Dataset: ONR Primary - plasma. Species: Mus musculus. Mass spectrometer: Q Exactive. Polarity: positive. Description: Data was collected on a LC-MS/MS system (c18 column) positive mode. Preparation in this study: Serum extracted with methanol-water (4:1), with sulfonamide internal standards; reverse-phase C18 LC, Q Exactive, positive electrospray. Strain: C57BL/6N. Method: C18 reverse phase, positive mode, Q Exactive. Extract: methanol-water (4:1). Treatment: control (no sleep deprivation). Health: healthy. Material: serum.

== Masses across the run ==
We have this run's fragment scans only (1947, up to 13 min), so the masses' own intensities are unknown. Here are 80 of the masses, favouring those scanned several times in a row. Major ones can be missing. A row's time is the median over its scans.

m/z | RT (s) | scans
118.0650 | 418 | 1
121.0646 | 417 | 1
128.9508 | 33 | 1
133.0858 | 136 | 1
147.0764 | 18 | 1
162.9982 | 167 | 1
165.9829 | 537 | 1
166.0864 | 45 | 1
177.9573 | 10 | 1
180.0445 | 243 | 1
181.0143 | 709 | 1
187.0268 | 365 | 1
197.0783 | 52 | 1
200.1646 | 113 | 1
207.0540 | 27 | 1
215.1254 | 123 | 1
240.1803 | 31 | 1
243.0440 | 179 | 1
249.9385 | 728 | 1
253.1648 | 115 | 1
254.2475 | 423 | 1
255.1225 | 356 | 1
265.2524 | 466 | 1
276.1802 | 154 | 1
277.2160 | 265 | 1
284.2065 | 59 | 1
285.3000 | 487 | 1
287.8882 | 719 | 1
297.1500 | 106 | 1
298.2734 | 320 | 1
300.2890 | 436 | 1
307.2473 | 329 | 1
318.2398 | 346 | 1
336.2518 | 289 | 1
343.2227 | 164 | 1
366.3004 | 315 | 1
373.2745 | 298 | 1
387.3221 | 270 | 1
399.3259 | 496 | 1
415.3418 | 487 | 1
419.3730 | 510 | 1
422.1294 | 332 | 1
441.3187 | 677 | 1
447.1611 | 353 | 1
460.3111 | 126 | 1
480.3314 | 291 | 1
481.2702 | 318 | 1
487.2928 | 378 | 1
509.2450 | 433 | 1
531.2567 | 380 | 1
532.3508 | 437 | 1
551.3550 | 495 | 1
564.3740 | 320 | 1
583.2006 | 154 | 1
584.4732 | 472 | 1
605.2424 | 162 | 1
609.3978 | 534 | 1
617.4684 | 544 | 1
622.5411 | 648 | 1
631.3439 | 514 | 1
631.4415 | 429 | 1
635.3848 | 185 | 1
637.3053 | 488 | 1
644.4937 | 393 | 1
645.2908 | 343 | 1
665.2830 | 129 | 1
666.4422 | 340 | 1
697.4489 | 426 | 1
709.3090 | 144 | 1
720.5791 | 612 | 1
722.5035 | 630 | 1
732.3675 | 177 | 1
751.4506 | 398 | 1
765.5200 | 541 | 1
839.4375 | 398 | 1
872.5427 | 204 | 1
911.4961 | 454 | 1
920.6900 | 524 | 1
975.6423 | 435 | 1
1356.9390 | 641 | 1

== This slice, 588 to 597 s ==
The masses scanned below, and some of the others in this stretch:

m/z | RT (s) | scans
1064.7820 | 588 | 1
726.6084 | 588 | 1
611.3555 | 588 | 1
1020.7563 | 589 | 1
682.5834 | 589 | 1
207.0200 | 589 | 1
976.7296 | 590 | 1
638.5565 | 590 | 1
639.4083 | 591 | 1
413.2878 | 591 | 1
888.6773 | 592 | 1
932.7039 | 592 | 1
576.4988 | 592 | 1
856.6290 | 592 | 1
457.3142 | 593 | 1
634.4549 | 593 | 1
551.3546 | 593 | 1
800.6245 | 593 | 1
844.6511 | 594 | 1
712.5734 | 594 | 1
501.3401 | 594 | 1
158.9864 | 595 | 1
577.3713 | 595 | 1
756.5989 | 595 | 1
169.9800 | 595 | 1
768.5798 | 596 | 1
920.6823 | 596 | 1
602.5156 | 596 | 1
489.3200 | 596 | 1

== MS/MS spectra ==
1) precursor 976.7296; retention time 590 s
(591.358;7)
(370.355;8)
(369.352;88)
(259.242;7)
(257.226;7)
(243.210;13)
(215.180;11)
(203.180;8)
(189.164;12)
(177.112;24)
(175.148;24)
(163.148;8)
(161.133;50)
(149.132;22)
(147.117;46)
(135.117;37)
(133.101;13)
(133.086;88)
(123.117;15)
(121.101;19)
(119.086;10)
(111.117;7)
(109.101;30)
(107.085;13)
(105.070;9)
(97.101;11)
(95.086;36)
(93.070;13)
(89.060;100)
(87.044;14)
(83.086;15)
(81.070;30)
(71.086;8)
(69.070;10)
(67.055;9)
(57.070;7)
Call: By mass alone: 163.148 C12H19+, 161.133 C12H17+, 149.132 C11H17+, 147.117 C11H15+, 135.117 C10H15+, 123.117 C9H15+, 121.101 C9H13+, 119.086 C9H11+, 111.117 C8H15+, 109.101 C8H13+, 107.085 C8H11+, 105.070 C8H9+, 97.101 C7H13+, 95.086 C7H11+, 93.070 C7H9+, 89.060 C4H9O2+, 87.044 C4H7O2+, 83.086 C6H11+, 81.070 C6H9+, 71.086 C5H11+, 69.070 C5H9+, 67.055 C5H7+, 57.070 C4H9+. Often a marker: 89.060 (polyethylene glycol unit); isomers are possible. No confident formula. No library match.

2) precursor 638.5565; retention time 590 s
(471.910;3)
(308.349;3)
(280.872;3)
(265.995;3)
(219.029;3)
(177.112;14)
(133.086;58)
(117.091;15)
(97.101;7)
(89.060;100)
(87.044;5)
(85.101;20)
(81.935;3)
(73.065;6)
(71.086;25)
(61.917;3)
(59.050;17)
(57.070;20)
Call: C35H76NO8+; most likely C35H72O8 as [M+NH4]+. No structure assigned. Estimated probability 0.81. Likely class: Organooxygen compounds.
Annotated peaks: 57.070 C4H9+ | 59.050 C3H7O+ | 71.086 C5H11+ | 73.065 C4H9O+ | 85.101 C6H13+ | 87.044 C4H7O2+ | 97.101 C7H13+ | 117.091 C6H13O2+
Structure candidates for C35H72O8 [M+NH4]+, most likely first: 0.21 CCCCCCCCCCCCCOCCOCCOCCOCCOCCOCCOCCOCCCCCCCC | 0.04 CCCCCCCCCCCCCCCCCCCCCOCCOCCOCCOCCOCCOCCOCCO (in silico) | 0.75 not listed

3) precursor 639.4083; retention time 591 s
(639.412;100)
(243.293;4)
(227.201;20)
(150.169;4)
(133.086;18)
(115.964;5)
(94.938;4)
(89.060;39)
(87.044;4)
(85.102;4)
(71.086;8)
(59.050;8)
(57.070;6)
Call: [M+Na]+ of C33H60O10: Nonoxynol-9, CCCCCCCCCc1ccc(OCCOCCOCCOCCOCCOCCOCCOCCOCCO)cc1, or an isomer much like it. Another ion of the same compound would help confirm this. Estimated probability 0.92.
Annotated peaks: 57.070 C4H9+ | 59.050 C3H7O+ | 71.086 C5H11+ | 85.102 C6H13+ | 87.044 C4H7O2+ | 89.060 C4H9O2+ | 227.201 C14H27O2+ | 639.412 C33H60NaO10+ (precursor)

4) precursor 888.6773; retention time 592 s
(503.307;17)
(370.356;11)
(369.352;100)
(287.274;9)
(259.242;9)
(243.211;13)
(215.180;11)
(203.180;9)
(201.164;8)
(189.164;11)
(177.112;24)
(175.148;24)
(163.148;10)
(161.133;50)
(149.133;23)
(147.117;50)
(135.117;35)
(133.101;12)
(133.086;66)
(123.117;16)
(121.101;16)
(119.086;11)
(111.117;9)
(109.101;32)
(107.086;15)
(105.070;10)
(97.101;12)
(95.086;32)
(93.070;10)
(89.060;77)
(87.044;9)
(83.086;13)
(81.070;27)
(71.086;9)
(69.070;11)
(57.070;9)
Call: By mass alone: 163.148 C12H19+, 161.133 C12H17+, 149.133 C11H17+, 147.117 C11H15+, 135.117 C10H15+, 123.117 C9H15+, 121.101 C9H13+, 119.086 C9H11+, 111.117 C8H15+, 109.101 C8H13+, 107.086 C8H11+, 105.070 C8H9+, 97.101 C7H13+, 95.086 C7H11+, 93.070 C7H9+, 89.060 C4H9O2+, 87.044 C4H7O2+, 83.086 C6H11+, 81.070 C6H9+, 71.086 C5H11+, 69.070 C5H9+, 57.070 C4H9+. Often a marker: 89.060 (polyethylene glycol unit); isomers are possible. No confident formula. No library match.

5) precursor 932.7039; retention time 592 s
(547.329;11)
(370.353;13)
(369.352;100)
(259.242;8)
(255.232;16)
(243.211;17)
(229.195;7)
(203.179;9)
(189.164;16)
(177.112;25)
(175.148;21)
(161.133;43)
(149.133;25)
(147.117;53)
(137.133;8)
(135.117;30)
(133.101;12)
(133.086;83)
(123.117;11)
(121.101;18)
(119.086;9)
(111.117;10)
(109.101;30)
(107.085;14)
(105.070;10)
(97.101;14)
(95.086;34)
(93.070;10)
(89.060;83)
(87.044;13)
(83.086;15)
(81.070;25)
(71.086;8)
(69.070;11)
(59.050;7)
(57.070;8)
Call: By mass alone: 161.133 C12H17+, 149.133 C11H17+, 147.117 C11H15+, 137.133 C10H17+, 135.117 C10H15+, 123.117 C9H15+, 121.101 C9H13+, 119.086 C9H11+, 111.117 C8H15+, 109.101 C8H13+, 107.085 C8H11+, 105.070 C8H9+, 97.101 C7H13+, 95.086 C7H11+, 93.070 C7H9+, 89.060 C4H9O2+, 87.044 C4H7O2+, 83.086 C6H11+, 81.070 C6H9+, 71.086 C5H11+, 69.070 C5H9+, 59.050 C3H7O+, 57.070 C4H9+. Often a marker: 89.060 (polyethylene glycol unit); isomers are possible. No confident formula. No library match.

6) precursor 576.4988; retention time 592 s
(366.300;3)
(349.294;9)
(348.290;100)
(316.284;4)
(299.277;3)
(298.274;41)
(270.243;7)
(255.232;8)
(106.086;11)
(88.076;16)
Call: Best ion formula, uncertain: C36H66NO4+. Estimated probability 0.82.
Annotated peaks: 88.076 C4H10NO+ | 106.086 C4H12NO2+ | 255.232 C16H31O2+ | 270.243 C16H32NO2+ | 298.274 C18H36NO2+ | 316.284 C18H38NO3+ | 348.290 C22H38NO2+

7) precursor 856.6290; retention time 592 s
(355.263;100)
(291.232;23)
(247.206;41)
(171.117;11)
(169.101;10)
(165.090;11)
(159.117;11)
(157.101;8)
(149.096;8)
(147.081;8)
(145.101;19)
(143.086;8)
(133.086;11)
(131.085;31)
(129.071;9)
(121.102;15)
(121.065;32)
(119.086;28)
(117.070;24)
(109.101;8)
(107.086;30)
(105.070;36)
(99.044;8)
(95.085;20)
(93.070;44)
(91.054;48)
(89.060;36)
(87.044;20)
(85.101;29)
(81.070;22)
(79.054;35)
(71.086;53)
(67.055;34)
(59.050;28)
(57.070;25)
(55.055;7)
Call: By mass alone: 171.117 C13H15+, 169.101 C13H13+, 159.117 C12H15+, 157.101 C12H13+, 149.096 C10H13O+, 145.101 C11H13+, 143.086 C11H11+, 131.085 C10H11+, 121.065 C8H9O+, 119.086 C9H11+, 117.070 C9H9+, 109.101 C8H13+, 107.086 C8H11+, 105.070 C8H9+, 99.044 C5H7O2+, 95.085 C7H11+, 93.070 C7H9+, 91.054 C7H7+, 89.060 C4H9O2+, 87.044 C4H7O2+, 85.101 C6H13+, 81.070 C6H9+, 79.054 C6H7+, 71.086 C5H11+, 67.055 C5H7+, 59.050 C3H7O+, 57.070 C4H9+, 55.055 C4H7+. Often a marker: 91.054 (benzyl or tropylium), 89.060 (polyethylene glycol unit); isomers are possible. No confident formula. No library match.

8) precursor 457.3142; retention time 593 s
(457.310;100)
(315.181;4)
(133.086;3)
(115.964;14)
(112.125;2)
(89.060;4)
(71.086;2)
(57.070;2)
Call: By mass alone: 89.060 C4H9O2+, 71.086 C5H11+, 57.070 C4H9+. Often a marker: 89.060 (polyethylene glycol unit); isomers are possible. No confident formula. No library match.

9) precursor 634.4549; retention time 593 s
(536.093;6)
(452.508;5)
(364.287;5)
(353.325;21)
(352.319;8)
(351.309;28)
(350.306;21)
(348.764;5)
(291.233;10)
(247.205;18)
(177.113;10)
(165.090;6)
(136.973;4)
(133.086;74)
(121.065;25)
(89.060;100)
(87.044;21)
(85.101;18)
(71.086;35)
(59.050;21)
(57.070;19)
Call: Comes out with scan 3, and together they fit one molecule, C33H60O10, as [M+Na]+ there and [M+NH4]+ here. So this ion is probably C33H64NO10+.
Annotated peaks: 57.070 C4H9+ | 59.050 C3H7O+ | 71.086 C5H11+ | 85.101 C6H13+ | 87.044 C4H7O2+ | 89.060 C4H9O2+ | 121.065 C8H9O+ | 165.090 C10H13O2+ | 177.113 C8H17O4+ | 247.205 C17H27O+ | 350.306 C22H40NO2+

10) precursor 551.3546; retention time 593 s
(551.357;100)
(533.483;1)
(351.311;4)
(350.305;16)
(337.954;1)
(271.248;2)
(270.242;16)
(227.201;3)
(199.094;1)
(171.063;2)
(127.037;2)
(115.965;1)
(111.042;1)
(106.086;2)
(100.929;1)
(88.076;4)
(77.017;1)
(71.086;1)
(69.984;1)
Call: By mass alone: 106.086 C4H12NO2+, 88.076 C4H10NO+, 71.086 C5H11+. No confident formula. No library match.

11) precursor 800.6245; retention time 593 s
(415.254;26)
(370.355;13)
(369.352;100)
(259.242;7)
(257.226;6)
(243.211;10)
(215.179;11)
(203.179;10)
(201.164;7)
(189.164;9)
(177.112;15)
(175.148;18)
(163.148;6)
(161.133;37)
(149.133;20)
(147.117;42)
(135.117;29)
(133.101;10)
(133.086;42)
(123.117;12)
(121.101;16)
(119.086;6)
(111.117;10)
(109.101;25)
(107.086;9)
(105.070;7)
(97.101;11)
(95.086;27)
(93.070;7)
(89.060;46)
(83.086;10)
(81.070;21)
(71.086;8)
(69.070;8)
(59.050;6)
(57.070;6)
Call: By mass alone: 163.148 C12H19+, 161.133 C12H17+, 149.133 C11H17+, 147.117 C11H15+, 135.117 C10H15+, 123.117 C9H15+, 121.101 C9H13+, 119.086 C9H11+, 111.117 C8H15+, 109.101 C8H13+, 107.086 C8H11+, 105.070 C8H9+, 97.101 C7H13+, 95.086 C7H11+, 93.070 C7H9+, 89.060 C4H9O2+, 83.086 C6H11+, 81.070 C6H9+, 71.086 C5H11+, 69.070 C5H9+, 59.050 C3H7O+, 57.070 C4H9+. Often a marker: 89.060 (polyethylene glycol unit); isomers are possible. No confident formula. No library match.

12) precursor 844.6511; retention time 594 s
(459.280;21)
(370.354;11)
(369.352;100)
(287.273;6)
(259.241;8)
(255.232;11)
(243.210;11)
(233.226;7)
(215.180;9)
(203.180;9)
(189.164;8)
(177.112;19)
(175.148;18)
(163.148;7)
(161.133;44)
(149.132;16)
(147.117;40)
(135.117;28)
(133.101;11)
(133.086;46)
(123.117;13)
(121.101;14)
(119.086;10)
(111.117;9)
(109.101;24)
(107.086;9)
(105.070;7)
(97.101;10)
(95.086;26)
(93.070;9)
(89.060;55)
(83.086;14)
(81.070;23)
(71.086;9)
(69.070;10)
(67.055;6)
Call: By mass alone: 163.148 C12H19+, 161.133 C12H17+, 149.132 C11H17+, 147.117 C11H15+, 135.117 C10H15+, 123.117 C9H15+, 121.101 C9H13+, 119.086 C9H11+, 111.117 C8H15+, 109.101 C8H13+, 107.086 C8H11+, 105.070 C8H9+, 97.101 C7H13+, 95.086 C7H11+, 93.070 C7H9+, 89.060 C4H9O2+, 83.086 C6H11+, 81.070 C6H9+, 71.086 C5H11+, 69.070 C5H9+, 67.055 C5H7+. Often a marker: 89.060 (polyethylene glycol unit); isomers are possible. No confident formula. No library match.

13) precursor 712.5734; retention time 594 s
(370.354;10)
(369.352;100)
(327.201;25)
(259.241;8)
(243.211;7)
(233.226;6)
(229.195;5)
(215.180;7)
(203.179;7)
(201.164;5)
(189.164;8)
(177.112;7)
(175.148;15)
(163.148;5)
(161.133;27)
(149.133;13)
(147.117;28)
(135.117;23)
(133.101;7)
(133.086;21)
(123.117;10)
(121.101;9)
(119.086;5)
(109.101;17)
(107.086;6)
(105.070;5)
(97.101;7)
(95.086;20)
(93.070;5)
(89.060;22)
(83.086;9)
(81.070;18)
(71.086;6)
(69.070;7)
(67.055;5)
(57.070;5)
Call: By mass alone: 163.148 C12H19+, 161.133 C12H17+, 149.133 C11H17+, 147.117 C11H15+, 135.117 C10H15+, 123.117 C9H15+, 121.101 C9H13+, 109.101 C8H13+, 107.086 C8H11+, 105.070 C8H9+, 97.101 C7H13+, 95.086 C7H11+, 89.060 C4H9O2+, 83.086 C6H11+, 81.070 C6H9+, 71.086 C5H11+, 69.070 C5H9+, 67.055 C5H7+, 57.070 C4H9+. Often a marker: 89.060 (polyethylene glycol unit); isomers are possible. No confident formula. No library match.

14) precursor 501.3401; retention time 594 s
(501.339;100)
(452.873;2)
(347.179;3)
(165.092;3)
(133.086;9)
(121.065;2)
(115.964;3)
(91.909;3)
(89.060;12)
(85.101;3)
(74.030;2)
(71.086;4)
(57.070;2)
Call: By mass alone: 165.092 C10H13O2+, 121.065 C8H9O+, 89.060 C4H9O2+, 85.101 C6H13+, 71.086 C5H11+, 57.070 C4H9+. Often a marker: 89.060 (polyethylene glycol unit); isomers are possible. Candidate ion formulas, none certain: C25H50NaO8+ 0.21; C27H49O8+ 0.10. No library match.

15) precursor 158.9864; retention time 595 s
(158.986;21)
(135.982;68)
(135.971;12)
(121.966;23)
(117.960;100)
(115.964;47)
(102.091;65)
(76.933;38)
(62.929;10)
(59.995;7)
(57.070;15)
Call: Likely inorganic or metal-containing ion. Estimated probability 0.80.

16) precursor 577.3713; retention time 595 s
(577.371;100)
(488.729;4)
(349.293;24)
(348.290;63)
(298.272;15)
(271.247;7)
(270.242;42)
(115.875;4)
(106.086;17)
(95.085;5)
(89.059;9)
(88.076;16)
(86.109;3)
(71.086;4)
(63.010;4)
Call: By mass alone: 106.086 C4H12NO2+, 95.085 C7H11+, 89.059 C4H9O2+, 88.076 C4H10NO+, 71.086 C5H11+. No confident formula. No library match.

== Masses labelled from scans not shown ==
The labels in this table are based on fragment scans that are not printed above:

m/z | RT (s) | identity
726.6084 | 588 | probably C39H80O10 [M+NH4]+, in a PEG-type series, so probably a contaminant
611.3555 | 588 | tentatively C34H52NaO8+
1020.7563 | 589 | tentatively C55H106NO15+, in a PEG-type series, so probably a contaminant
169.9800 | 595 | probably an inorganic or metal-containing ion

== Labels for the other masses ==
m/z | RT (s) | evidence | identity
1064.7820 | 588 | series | probably a PEG-type polymer or detergent, one of a series 44.026 Da apart in neutral mass
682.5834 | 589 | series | probably a PEG-type polymer or detergent, one of a series 44.026 Da apart in neutral mass
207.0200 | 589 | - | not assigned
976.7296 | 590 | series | probably a PEG-type polymer or detergent, one of a series 44.026 Da apart in neutral mass
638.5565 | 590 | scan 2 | probably C35H72O8 [M+NH4]+, in a PEG-type series, so probably a contaminant
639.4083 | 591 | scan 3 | likely Nonoxynol-9 or an isomer, C33H60O10 [M+Na]+, usually a lab contaminant
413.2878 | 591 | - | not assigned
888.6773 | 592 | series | probably a PEG-type polymer or detergent, one of a series 44.026 Da apart in neutral mass
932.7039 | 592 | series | probably a PEG-type polymer or detergent, one of a series 44.026 Da apart in neutral mass
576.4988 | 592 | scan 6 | tentatively C36H66NO4+
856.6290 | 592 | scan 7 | not assigned
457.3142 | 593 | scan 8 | not assigned
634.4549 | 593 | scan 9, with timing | probably [M+NH4]+ of the molecule that gives 639.4083 (likely Nonoxynol-9 or an isomer), usually a lab contaminant
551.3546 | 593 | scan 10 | not assigned
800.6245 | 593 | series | probably a PEG-type polymer or detergent, one of a series 44.026 Da apart in neutral mass
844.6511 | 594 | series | probably a PEG-type polymer or detergent, one of a series 44.026 Da apart in neutral mass
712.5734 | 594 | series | probably a PEG-type polymer or detergent, one of a series 44.026 Da apart in neutral mass
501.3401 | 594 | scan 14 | not assigned
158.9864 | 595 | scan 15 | probably an inorganic or metal-containing ion
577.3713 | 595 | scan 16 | not assigned
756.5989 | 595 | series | probably a PEG-type polymer or detergent, one of a series 44.026 Da apart in neutral mass
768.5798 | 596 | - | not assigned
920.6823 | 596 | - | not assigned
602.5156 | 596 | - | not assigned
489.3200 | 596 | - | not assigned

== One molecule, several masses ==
- At 591 s, 2 masses probably come from one molecule, likely Nonoxynol-9 or an isomer (C33H60O10), usually a lab contaminant: 639.4083 [M+Na]+ and 634.4549 [M+NH4]+.